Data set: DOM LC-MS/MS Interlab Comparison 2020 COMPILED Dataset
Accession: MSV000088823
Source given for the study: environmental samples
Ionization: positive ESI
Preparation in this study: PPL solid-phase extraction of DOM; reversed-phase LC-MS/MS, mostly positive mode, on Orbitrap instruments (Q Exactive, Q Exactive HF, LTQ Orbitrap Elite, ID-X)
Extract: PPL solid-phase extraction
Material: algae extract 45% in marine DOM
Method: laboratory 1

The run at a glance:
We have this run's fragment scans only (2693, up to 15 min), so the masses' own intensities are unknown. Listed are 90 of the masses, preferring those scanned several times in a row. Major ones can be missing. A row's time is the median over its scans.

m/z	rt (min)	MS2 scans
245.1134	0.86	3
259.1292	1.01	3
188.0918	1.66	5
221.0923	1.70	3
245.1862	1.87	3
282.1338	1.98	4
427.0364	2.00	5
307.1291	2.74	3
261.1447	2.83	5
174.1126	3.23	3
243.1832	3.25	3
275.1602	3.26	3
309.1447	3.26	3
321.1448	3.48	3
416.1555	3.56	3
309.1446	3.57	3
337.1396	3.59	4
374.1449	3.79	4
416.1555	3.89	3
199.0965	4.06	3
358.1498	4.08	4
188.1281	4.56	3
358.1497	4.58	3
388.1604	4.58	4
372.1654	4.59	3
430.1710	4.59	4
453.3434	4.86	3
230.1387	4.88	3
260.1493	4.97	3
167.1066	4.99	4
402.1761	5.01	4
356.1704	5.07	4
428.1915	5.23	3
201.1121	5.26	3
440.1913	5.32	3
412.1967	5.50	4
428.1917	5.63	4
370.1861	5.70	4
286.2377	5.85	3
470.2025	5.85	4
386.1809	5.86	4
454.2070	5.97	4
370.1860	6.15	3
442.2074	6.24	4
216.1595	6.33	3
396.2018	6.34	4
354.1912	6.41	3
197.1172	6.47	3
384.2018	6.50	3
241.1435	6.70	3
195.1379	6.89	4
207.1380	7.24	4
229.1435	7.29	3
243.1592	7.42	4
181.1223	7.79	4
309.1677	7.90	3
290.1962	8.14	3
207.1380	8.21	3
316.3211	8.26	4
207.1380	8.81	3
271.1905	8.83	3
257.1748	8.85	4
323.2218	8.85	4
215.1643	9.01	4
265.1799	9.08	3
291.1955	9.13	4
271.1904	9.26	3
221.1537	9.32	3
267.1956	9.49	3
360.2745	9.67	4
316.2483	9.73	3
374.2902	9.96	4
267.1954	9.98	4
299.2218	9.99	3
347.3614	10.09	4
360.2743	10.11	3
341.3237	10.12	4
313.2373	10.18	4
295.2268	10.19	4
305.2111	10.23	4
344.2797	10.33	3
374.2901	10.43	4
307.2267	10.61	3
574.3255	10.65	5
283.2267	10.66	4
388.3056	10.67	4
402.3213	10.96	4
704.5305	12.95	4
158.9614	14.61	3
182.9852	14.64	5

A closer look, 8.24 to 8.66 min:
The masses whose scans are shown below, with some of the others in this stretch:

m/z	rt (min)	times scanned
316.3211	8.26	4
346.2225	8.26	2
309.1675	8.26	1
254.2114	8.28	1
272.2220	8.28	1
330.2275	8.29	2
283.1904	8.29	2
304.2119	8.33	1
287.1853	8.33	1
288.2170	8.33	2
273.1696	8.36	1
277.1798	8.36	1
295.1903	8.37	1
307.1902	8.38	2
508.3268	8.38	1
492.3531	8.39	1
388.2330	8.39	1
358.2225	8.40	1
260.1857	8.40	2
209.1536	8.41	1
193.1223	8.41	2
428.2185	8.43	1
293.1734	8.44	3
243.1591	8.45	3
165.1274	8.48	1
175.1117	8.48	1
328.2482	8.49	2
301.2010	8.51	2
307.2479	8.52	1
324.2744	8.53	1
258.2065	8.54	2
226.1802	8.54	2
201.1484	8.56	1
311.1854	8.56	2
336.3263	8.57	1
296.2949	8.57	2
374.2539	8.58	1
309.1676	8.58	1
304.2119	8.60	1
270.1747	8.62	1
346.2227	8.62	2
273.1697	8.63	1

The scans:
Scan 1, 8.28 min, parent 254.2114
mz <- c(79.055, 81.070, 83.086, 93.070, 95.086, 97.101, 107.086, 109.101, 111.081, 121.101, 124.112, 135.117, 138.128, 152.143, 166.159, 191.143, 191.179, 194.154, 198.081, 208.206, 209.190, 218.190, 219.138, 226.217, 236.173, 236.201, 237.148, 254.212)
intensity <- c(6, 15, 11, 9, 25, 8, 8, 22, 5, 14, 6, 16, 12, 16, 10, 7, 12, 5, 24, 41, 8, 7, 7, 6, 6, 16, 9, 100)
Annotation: The ion is C15H28NO2+. Confidence 0.99.
Fragment ions: 254.212: C15H28NO2+ (precursor); 236.201: C15H26NO+ (loss of H2O); 226.217: C14H28NO+ (loss of CO); 218.190: C15H24N+ (loss of 2 H2O); 209.190: C14H25O+ (loss of CH3NO); 208.206: C14H26N+ (loss of CH2O2); 194.154: C12H20NO+ (loss of C3H8O); 191.179: C14H23+ (loss of CH5NO2); 191.143: C13H19O+; 166.159: C11H20N+ (loss of C4H8O2); 152.143: C10H18N+ (loss of C5H10O2); 138.128: C9H16N+ (loss of C6H12O2); 135.117: C10H15+ (loss of C5H13NO2); 124.112: C8H14N+ (loss of C7H14O2); 111.081: C7H11O+ (loss of C8H17NO); 109.101: C8H13+ (loss of C7H15NO2); 107.086: C8H11+ (loss of C7H17NO2); 97.101: C7H13+ (loss of C8H15NO2); 95.086: C7H11+ (loss of C8H17NO2); 93.070: C7H9+ (loss of C8H19NO2); 83.086: C6H11+ (loss of C9H17NO2); 81.070: C6H9+ (loss of C9H19NO2); 79.055: C6H7+ (loss of C9H21NO2)

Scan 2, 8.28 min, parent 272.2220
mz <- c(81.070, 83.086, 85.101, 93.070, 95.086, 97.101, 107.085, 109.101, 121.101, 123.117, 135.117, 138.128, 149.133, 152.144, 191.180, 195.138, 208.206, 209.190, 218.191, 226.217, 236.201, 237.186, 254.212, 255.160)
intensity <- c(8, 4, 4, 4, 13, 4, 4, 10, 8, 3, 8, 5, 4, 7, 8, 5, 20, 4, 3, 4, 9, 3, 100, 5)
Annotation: Likely formula C15H29NO3 ([M+H]+, ion C15H30NO3+). Confidence 0.98.
Candidates for C15H29NO3 [M+H]+, with the chance of each: 0.16 15-amino-15-oxopentadecanoic acid, NC(=O)CCCCCCCCCCCCCC(=O)O (in silico); 0.84 something else
Fragment ions: 254.212: C15H28NO2+ (loss of H2O); 236.201: C15H26NO+ (loss of 2 H2O); 226.217: C14H28NO+ (loss of CH2O2); 208.206: C14H26N+ (loss of CH2O2 + H2O); 195.138: C12H19O2+; 191.180: C14H23+; 152.144: C10H18N+ (loss of C5H12O3); 138.128: C9H16N+ (loss of C6H14O3); 135.117: C10H15+; 109.101: C8H13+ (loss of C7H17NO3); 107.085: C8H11+; 95.086: C7H11+ (loss of C8H19NO3); 83.086: C6H11+ (loss of C9H19NO3); 81.070: C6H9+ (loss of C9H21NO3)

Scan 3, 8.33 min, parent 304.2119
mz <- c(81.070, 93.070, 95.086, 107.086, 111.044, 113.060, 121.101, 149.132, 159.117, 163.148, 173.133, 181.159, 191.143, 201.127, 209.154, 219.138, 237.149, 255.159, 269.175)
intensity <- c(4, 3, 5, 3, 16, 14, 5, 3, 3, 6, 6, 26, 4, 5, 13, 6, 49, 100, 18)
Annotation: The ion is C15H30NO5+. Confidence 1.00.
Fragment ions: 269.175: C15H25O4+ (loss of H2O + NH3); 255.159: C14H23O4+; 237.149: C14H21O3+; 219.138: C14H19O2+; 209.154: C13H21O2+; 201.127: C14H17O+; 191.143: C13H19O+; 181.159: C12H21O+ (loss of C3H9NO4); 173.133: C13H17+; 163.148: C12H19+; 113.060: C6H9O2+ (loss of C9H21NO3); 111.044: C6H7O2+; 95.086: C7H11+; 81.070: C6H9+

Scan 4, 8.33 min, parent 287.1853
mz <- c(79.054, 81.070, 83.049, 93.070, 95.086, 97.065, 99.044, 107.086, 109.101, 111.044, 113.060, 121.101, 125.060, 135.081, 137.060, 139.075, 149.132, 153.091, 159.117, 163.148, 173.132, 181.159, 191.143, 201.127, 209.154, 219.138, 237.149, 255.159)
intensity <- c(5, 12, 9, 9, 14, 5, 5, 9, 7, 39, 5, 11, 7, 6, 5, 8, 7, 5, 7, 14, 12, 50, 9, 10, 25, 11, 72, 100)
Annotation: Likely formula C15H26O5 ([M+H]+, ion C15H27O5+). Confidence 0.99.
Candidates for C15H26O5 [M+H]+, with the chance of each: 0.06 COC(=O)CCC(=O)CCCCCCCCCC(=O)O (in silico); 0.04 4-oxopentadecanedioic acid, O=C(O)CCCCCCCCCCC(=O)CCC(=O)O; 0.90 something else
Fragment ions: 255.159: C14H23O4+ (loss of CH4O); 237.149: C14H21O3+; 219.138: C14H19O2+; 209.154: C13H21O2+ (loss of C2H6O3); 201.127: C14H17O+; 191.143: C13H19O+; 181.159: C12H21O+ (loss of C3H6O4); 173.132: C13H17+; 163.148: C12H19+ (loss of C3H8O5); 159.117: C12H15+; 153.091: C9H13O2+ (loss of C6H14O3); 149.132: C11H17+ (loss of C4H10O5); 139.075: C8H11O2+ (loss of C7H16O3); 137.060: C8H9O2+; 135.081: C9H11O+; 125.060: C7H9O2+ (loss of C8H18O3); 113.060: C6H9O2+ (loss of C9H18O3); 111.044: C6H7O2+ (loss of C9H20O3); 109.101: C8H13+ (loss of C7H14O5); 107.086: C8H11+ (loss of C7H16O5); 99.044: C5H7O2+ (loss of C10H20O3); 97.065: C6H9O+ (loss of C9H18O4); 95.086: C7H11+ (loss of C8H16O5); 93.070: C7H9+ (loss of C8H18O5); 83.049: C5H7O+; 81.070: C6H9+; 79.054: C6H7+

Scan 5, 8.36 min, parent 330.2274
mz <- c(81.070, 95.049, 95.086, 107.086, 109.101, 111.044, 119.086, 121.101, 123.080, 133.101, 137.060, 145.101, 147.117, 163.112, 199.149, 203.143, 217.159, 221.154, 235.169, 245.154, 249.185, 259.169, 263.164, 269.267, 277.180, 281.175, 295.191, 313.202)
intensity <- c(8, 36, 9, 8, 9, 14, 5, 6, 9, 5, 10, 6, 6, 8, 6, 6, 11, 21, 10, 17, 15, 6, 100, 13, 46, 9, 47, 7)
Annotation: The ion is C17H32NO5+. Confidence 1.00.
Fragment ions: 313.202: C17H29O5+ (loss of NH3); 295.191: C17H27O4+ (loss of H2O + NH3); 281.175: C16H25O4+; 277.180: C17H25O3+ (loss of 2 H2O + NH3); 263.164: C16H23O3+; 259.169: C17H23O2+; 249.185: C16H25O2+; 245.154: C16H21O2+; 235.169: C15H23O2+; 221.154: C14H21O2+; 217.159: C15H21O+; 203.143: C14H19O+; 199.149: C15H19+; 163.112: C11H15O+; 147.117: C11H15+; 145.101: C11H13+; 137.060: C8H9O2+; 133.101: C10H13+; 123.080: C8H11O+; 119.086: C9H11+; 111.044: C6H7O2+; 109.101: C8H13+; 107.086: C8H11+; 95.086: C7H11+; 95.049: C6H7O+; 81.070: C6H9+

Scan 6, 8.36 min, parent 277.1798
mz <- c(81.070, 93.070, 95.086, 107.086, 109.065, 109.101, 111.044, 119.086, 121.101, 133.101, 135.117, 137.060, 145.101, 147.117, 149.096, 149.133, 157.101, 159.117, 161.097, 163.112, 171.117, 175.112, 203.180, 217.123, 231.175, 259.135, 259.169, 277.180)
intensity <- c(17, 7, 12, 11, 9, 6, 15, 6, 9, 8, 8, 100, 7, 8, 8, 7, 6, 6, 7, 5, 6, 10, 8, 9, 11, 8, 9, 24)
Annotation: The ion is C17H25O3+. Confidence 1.00.
Fragment ions: 277.180: C17H25O3+ (precursor); 259.169: C17H23O2+ (loss of H2O); 231.175: C16H23O+ (loss of CH2O2); 217.123: C14H17O2+ (loss of C3H8O); 203.180: C15H23+ (loss of C2H2O3); 175.112: C12H15O+ (loss of C5H10O2); 171.117: C13H15+ (loss of C4H10O3); 163.112: C11H15O+ (loss of C6H10O2); 161.097: C11H13O+ (loss of C6H12O2); 159.117: C12H15+ (loss of C5H10O3); 157.101: C12H13+ (loss of C5H12O3); 149.133: C11H17+ (loss of C6H8O3); 149.096: C10H13O+ (loss of C7H12O2); 147.117: C11H15+ (loss of C6H10O3); 145.101: C11H13+ (loss of C6H12O3); 137.060: C8H9O2+ (loss of C9H16O); 135.117: C10H15+ (loss of C7H10O3); 133.101: C10H13+ (loss of C7H12O3); 119.086: C9H11+ (loss of C8H14O3); 111.044: C6H7O2+ (loss of C11H18O); 109.101: C8H13+ (loss of C9H12O3); 109.065: C7H9O+ (loss of C10H16O2); 107.086: C8H11+ (loss of C9H14O3); 95.086: C7H11+ (loss of C10H14O3); 93.070: C7H9+ (loss of C10H16O3); 81.070: C6H9+ (loss of C11H16O3)

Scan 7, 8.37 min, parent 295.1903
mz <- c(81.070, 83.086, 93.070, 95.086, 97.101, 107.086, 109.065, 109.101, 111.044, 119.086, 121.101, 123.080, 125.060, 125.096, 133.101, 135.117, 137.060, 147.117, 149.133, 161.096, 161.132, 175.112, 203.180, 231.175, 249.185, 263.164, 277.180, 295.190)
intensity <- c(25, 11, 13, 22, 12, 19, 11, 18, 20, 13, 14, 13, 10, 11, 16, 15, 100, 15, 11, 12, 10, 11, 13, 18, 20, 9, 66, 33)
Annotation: The ion is C17H27O4+. Confidence 0.99.
Fragment ions: 295.190: C17H27O4+ (precursor); 277.180: C17H25O3+ (loss of H2O); 263.164: C16H23O3+ (loss of CH4O); 249.185: C16H25O2+ (loss of CH2O2); 231.175: C16H23O+ (loss of CH2O2 + H2O); 203.180: C15H23+ (loss of C2H4O4); 175.112: C12H15O+ (loss of C5H12O3); 161.132: C12H17+ (loss of C5H10O4); 161.096: C11H13O+ (loss of C6H14O3); 149.133: C11H17+ (loss of C6H10O4); 147.117: C11H15+ (loss of C6H12O4); 137.060: C8H9O2+ (loss of C9H18O2); 135.117: C10H15+ (loss of C7H12O4); 133.101: C10H13+ (loss of C7H14O4); 125.096: C8H13O+ (loss of C9H14O3); 125.060: C7H9O2+ (loss of C10H18O2); 123.080: C8H11O+ (loss of C9H16O3); 119.086: C9H11+ (loss of C8H16O4); 111.044: C6H7O2+ (loss of C11H20O2); 109.101: C8H13+ (loss of C9H14O4); 109.065: C7H9O+ (loss of C10H18O3); 107.086: C8H11+ (loss of C9H16O4); 97.101: C7H13+ (loss of C10H14O4); 95.086: C7H11+; 93.070: C7H9+; 83.086: C6H11+; 81.070: C6H9+

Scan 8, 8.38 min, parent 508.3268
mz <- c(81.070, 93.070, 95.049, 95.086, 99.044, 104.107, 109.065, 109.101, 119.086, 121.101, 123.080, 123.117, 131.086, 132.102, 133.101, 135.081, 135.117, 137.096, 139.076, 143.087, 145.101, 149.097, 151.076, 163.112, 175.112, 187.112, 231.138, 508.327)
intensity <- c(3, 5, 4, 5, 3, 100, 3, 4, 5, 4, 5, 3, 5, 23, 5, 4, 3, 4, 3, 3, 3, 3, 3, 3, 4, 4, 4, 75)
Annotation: Ion formula probably C28H46NO7+. The call may need more than this one scan. Confidence 0.73.
Fragment ions: 508.327: C28H46NO7+ (precursor); 187.112: C13H15O+; 175.112: C12H15O+; 135.081: C9H11O+; 133.101: C10H13+; 132.102: C6H14NO2+; 131.086: C10H11+; 123.080: C8H11O+; 119.086: C9H11+; 104.107: C5H14NO+; 95.086: C7H11+; 93.070: C7H9+

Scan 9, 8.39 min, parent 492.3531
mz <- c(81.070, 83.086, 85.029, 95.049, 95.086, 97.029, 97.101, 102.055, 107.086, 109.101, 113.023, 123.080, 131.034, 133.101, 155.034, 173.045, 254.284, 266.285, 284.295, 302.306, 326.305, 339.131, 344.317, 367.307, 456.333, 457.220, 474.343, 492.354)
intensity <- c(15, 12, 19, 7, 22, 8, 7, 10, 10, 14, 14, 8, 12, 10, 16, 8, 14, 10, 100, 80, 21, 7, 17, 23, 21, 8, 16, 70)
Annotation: Likely formula C25H49NO8 ([M+H]+, ion C25H50NO8+). Confidence 0.81.
Fragment ions: 492.354: C25H50NO8+ (precursor); 474.343: C25H48NO7+ (loss of H2O); 456.333: C25H46NO6+ (loss of 2 H2O); 344.317: C20H42NO3+ (loss of C5H8O5); 326.305: C20H40NO2+ (loss of C5H10O6); 302.306: C18H40NO2+ (loss of C7H10O6); 284.295: C18H38NO+; 266.285: C18H36N+; 254.284: C17H36N+; 173.045: C7H9O5+; 155.034: C7H7O4+; 133.101: C10H13+; 131.034: C5H7O4+; 123.080: C8H11O+; 113.023: C5H5O3+; 109.101: C8H13+; 107.086: C8H11+; 102.055: C4H8NO2+; 97.101: C7H13+; 97.029: C5H5O2+; 95.086: C7H11+; 95.049: C6H7O+; 85.029: C4H5O2+; 83.086: C6H11+; 81.070: C6H9+

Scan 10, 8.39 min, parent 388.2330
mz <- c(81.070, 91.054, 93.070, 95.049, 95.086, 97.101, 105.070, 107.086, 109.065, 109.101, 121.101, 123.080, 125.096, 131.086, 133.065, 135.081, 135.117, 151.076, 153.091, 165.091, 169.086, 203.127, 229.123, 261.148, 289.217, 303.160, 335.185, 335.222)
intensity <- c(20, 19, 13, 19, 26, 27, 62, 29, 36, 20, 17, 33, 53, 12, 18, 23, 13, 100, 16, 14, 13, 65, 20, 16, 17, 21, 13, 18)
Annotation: Likely formula C19H30O7 ([M+NH4]+, ion C19H34NO7+). Confidence 0.79.
Fragment ions: 335.185: C19H27O5+ (loss of 2 H2O + NH3); 303.160: C18H23O4+; 261.148: C16H21O3+; 203.127: C10H19O4+ (loss of C9H15NO3); 169.086: C9H13O3+; 165.091: C10H13O2+; 153.091: C9H13O2+; 151.076: C9H11O2+; 135.117: C10H15+; 135.081: C9H11O+; 133.065: C9H9O+; 131.086: C10H11+; 125.096: C8H13O+; 123.080: C8H11O+; 109.101: C8H13+; 109.065: C7H9O+; 107.086: C8H11+; 105.070: C8H9+; 97.101: C7H13+; 95.086: C7H11+; 95.049: C6H7O+; 93.070: C7H9+; 91.054: C7H7+; 81.070: C6H9+

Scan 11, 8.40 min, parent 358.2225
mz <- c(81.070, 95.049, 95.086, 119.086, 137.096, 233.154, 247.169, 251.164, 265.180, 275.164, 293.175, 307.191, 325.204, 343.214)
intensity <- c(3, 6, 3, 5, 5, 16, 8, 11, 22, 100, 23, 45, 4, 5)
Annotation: Ion formula probably C18H32NO6+. Confidence 0.84.
Fragment ions: 293.175: C17H25O4+; 275.164: C17H23O3+; 265.180: C16H25O3+ (loss of C2H7NO3); 251.164: C15H23O3+ (loss of C3H9NO3); 247.169: C16H23O2+; 233.154: C15H21O2+; 137.096: C9H13O+; 119.086: C9H11+; 95.049: C6H7O+

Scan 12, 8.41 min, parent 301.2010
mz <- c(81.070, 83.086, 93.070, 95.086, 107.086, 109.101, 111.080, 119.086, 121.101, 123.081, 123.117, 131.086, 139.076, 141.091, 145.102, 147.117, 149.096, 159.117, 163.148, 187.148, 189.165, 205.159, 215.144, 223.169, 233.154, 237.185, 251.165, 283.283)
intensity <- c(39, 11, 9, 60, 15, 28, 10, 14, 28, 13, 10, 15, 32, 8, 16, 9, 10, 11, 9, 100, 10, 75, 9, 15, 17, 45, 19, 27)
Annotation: Likely formula C16H28O5 ([M+H]+, ion C16H29O5+). Confidence 0.96.
Fragment ions: 251.165: C15H23O3+; 237.185: C15H25O2+ (loss of CH2O2 + H2O); 233.154: C15H21O2+; 223.169: C14H23O2+ (loss of C2H6O3); 215.144: C15H19O+; 205.159: C14H21O+; 189.165: C14H21+; 187.148: C14H19+; 163.148: C12H19+ (loss of C4H10O5); 159.117: C12H15+; 149.096: C10H13O+; 147.117: C11H15+; 145.102: C11H13+; 141.091: C8H13O2+ (loss of C8H16O3); 139.076: C8H11O2+ (loss of C8H18O3); 131.086: C10H11+; 123.117: C9H15+ (loss of C7H14O5); 123.081: C8H11O+ (loss of C8H18O4); 119.086: C9H11+; 111.080: C7H11O+ (loss of C9H18O4); 109.101: C8H13+ (loss of C8H16O5); 107.086: C8H11+ (loss of C8H18O5); 95.086: C7H11+; 93.070: C7H9+; 83.086: C6H11+; 81.070: C6H9+

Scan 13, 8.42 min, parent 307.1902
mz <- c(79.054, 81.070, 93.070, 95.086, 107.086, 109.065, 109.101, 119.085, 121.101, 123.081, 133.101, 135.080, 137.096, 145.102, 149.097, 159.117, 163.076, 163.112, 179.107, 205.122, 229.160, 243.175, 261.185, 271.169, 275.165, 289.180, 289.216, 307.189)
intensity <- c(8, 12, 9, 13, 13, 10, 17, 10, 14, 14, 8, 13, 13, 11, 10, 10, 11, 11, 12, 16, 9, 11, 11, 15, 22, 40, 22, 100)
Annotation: The ion is C18H27O4+. Confidence 0.98.
Fragment ions: 307.189: C18H27O4+ (precursor); 289.180: C18H25O3+ (loss of H2O); 275.165: C17H23O3+ (loss of CH4O); 271.169: C18H23O2+ (loss of 2 H2O); 261.185: C17H25O2+ (loss of CH2O2); 243.175: C17H23O+ (loss of CH2O2 + H2O); 205.122: C13H17O2+ (loss of C5H10O2); 179.107: C11H15O2+ (loss of C7H12O2); 163.112: C11H15O+ (loss of C7H12O3); 163.076: C10H11O2+ (loss of C8H16O2); 159.117: C12H15+ (loss of C6H12O4); 149.097: C10H13O+ (loss of C8H14O3); 145.102: C11H13+ (loss of C7H14O4); 137.096: C9H13O+ (loss of C9H14O3); 135.080: C9H11O+ (loss of C9H16O3); 133.101: C10H13+ (loss of C8H14O4); 123.081: C8H11O+ (loss of C10H16O3); 119.085: C9H11+ (loss of C9H16O4); 109.101: C8H13+ (loss of C10H14O4); 109.065: C7H9O+ (loss of C11H18O3); 107.086: C8H11+; 95.086: C7H11+; 93.070: C7H9+; 81.070: C6H9+; 79.054: C6H7+

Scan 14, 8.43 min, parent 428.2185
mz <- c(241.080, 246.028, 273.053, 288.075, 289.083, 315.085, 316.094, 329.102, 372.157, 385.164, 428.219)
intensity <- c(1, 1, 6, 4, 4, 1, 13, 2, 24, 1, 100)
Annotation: Mass differences fit C4H8 to 372.157. Tentative formulas, best first: C23H30N3O5+, score 0.45.

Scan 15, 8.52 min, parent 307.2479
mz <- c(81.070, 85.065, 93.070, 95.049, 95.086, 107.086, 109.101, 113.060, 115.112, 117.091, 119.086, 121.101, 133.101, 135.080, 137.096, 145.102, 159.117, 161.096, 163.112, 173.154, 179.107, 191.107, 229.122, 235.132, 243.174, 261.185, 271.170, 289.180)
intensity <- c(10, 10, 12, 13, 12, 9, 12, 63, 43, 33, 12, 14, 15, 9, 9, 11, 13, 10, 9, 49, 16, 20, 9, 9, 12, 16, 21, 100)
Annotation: Likely formula C16H34O5 ([M+H]+, ion C16H35O5+). This scan alone may not settle the call. Confidence 0.91.
Candidates for C16H34O5 [M+H]+, with the chance of each: 0.08 CCCCOCC(C)OCC(C)OCC(C)OCC(C)O; 0.03 2-[2-[2-(2-butoxypropoxy)propoxy]propoxy]propan-1-ol, CCCCOC(C)COC(C)COC(C)COC(C)CO; 0.89 something else
Fragment ions: 173.154: C10H21O2+ (loss of C6H14O3); 163.112: C11H15O+; 159.117: C12H15+; 145.102: C11H13+; 137.096: C9H13O+; 135.080: C9H11O+; 133.101: C10H13+; 119.086: C9H11+; 117.091: C6H13O2+ (loss of C10H22O3); 115.112: C7H15O+ (loss of C9H20O4); 113.060: C6H9O2+; 109.101: C8H13+; 107.086: C8H11+; 95.086: C7H11+; 95.049: C6H7O+; 93.070: C7H9+; 85.065: C5H9O+; 81.070: C6H9+

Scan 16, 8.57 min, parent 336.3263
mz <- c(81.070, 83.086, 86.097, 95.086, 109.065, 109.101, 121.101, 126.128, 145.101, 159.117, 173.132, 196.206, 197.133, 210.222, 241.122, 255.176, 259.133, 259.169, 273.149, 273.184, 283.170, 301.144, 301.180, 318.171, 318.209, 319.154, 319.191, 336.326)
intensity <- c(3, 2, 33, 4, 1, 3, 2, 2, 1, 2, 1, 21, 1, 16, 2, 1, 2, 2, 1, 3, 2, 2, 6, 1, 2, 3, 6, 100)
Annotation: Likely formula C22H41NO ([M+H]+, ion C22H42NO+). Confidence 0.81.
Fragment ions: 336.326: C22H42NO+ (precursor); 210.222: C14H28N+ (loss of C8H14O); 196.206: C13H26N+ (loss of C9H16O); 159.117: C12H15+; 126.128: C8H16N+; 109.101: C8H13+; 109.065: C7H9O+; 95.086: C7H11+; 86.097: C5H12N+; 83.086: C6H11+; 81.070: C6H9+

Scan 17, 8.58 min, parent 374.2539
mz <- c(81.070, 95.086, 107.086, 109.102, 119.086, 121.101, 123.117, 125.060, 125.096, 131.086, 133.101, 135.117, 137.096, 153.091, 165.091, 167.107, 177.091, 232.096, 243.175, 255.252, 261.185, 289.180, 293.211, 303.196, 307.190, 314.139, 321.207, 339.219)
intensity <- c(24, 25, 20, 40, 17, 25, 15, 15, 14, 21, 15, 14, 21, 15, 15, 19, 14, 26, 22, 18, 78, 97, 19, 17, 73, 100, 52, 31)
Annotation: Likely formula C19H32O6 ([M+NH4]+, ion C19H36NO6+). Confidence 0.97.
Fragment ions: 321.207: C19H29O4+ (loss of 2 H2O + NH3); 307.190: C18H27O4+; 303.196: C19H27O3+; 293.211: C18H29O3+; 289.180: C18H25O3+; 261.185: C17H25O2+; 243.175: C17H23O+; 177.091: C11H13O2+; 167.107: C10H15O2+; 165.091: C10H13O2+; 153.091: C9H13O2+; 137.096: C9H13O+; 135.117: C10H15+; 133.101: C10H13+; 131.086: C10H11+; 125.096: C8H13O+; 125.060: C7H9O2+; 123.117: C9H15+; 119.086: C9H11+; 109.102: C8H13+; 107.086: C8H11+; 95.086: C7H11+; 81.070: C6H9+

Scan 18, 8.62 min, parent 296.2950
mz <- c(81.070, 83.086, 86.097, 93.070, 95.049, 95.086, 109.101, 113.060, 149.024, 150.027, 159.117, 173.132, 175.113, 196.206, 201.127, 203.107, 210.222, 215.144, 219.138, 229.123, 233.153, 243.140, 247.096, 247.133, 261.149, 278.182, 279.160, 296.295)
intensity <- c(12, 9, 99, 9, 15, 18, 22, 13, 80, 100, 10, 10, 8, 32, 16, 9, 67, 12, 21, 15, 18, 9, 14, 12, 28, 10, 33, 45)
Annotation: Ion formula probably C19H38NO+.

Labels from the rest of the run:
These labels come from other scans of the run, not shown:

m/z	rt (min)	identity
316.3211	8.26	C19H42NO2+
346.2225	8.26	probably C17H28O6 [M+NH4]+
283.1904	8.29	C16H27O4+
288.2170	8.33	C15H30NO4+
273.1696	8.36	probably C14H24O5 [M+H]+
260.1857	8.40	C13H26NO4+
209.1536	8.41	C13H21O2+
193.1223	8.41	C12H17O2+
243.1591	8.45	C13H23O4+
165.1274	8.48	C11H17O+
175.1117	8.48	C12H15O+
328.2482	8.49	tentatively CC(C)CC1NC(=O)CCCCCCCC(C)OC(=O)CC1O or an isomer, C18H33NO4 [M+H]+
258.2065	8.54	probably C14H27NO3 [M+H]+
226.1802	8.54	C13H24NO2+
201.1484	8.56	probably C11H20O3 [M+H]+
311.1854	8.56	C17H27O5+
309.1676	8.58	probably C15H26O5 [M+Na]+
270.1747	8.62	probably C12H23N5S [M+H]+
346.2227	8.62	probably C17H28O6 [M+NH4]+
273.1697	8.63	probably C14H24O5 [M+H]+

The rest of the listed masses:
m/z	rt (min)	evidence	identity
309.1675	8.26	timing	probably [M+Na]+ of the molecule that gives 287.1853 (C15H26O5)
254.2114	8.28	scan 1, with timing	probably [M+H-H2O]+ of the molecule that gives 272.2220 (C15H29NO3)
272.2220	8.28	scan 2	probably C15H29NO3 [M+H]+
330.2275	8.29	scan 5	C17H32NO5+
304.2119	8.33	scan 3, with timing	probably [M+NH4]+ of the molecule that gives 287.1853 (C15H26O5)
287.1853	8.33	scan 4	probably C15H26O5 [M+H]+
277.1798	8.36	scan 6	C17H25O3+
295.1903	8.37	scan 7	C17H27O4+
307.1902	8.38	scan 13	C18H27O4+
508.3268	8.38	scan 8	tentatively C28H46NO7+
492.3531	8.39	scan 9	probably C25H49NO8 [M+H]+
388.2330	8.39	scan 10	probably C19H30O7 [M+NH4]+
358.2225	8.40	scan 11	tentatively C18H32NO6+
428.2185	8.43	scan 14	unknown
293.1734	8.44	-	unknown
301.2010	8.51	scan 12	probably C16H28O5 [M+H]+, in a PEG-type series, so probably a contaminant
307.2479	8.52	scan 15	probably C16H34O5 [M+H]+
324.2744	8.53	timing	probably [M+NH4]+ of the molecule that gives 307.2479 (C16H34O5)
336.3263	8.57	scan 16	probably C22H41NO [M+H]+
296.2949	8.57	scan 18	tentatively C19H38NO+
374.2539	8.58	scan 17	probably C19H32O6 [M+NH4]+
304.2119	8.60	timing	probably [M+NH4]+ of the molecule that gives 309.1676 (C15H26O5)

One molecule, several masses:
- At 8.28 min, 2 masses probably come from one molecule, C15H29NO3: 272.2220 [M+H]+ and 254.2114 [M+H-H2O]+.
- At 8.33 min, 3 masses probably come from one molecule, C15H26O5: 287.1853 [M+H]+, 309.1675 [M+Na]+ and 304.2119 [M+NH4]+.
- At 8.52 min, 2 masses probably come from one molecule, C16H34O5: 307.2479 [M+H]+ and 324.2744 [M+NH4]+.
- At 8.58 min, 2 masses probably come from one molecule, C15H26O5: 309.1676 [M+Na]+ and 304.2119 [M+NH4]+.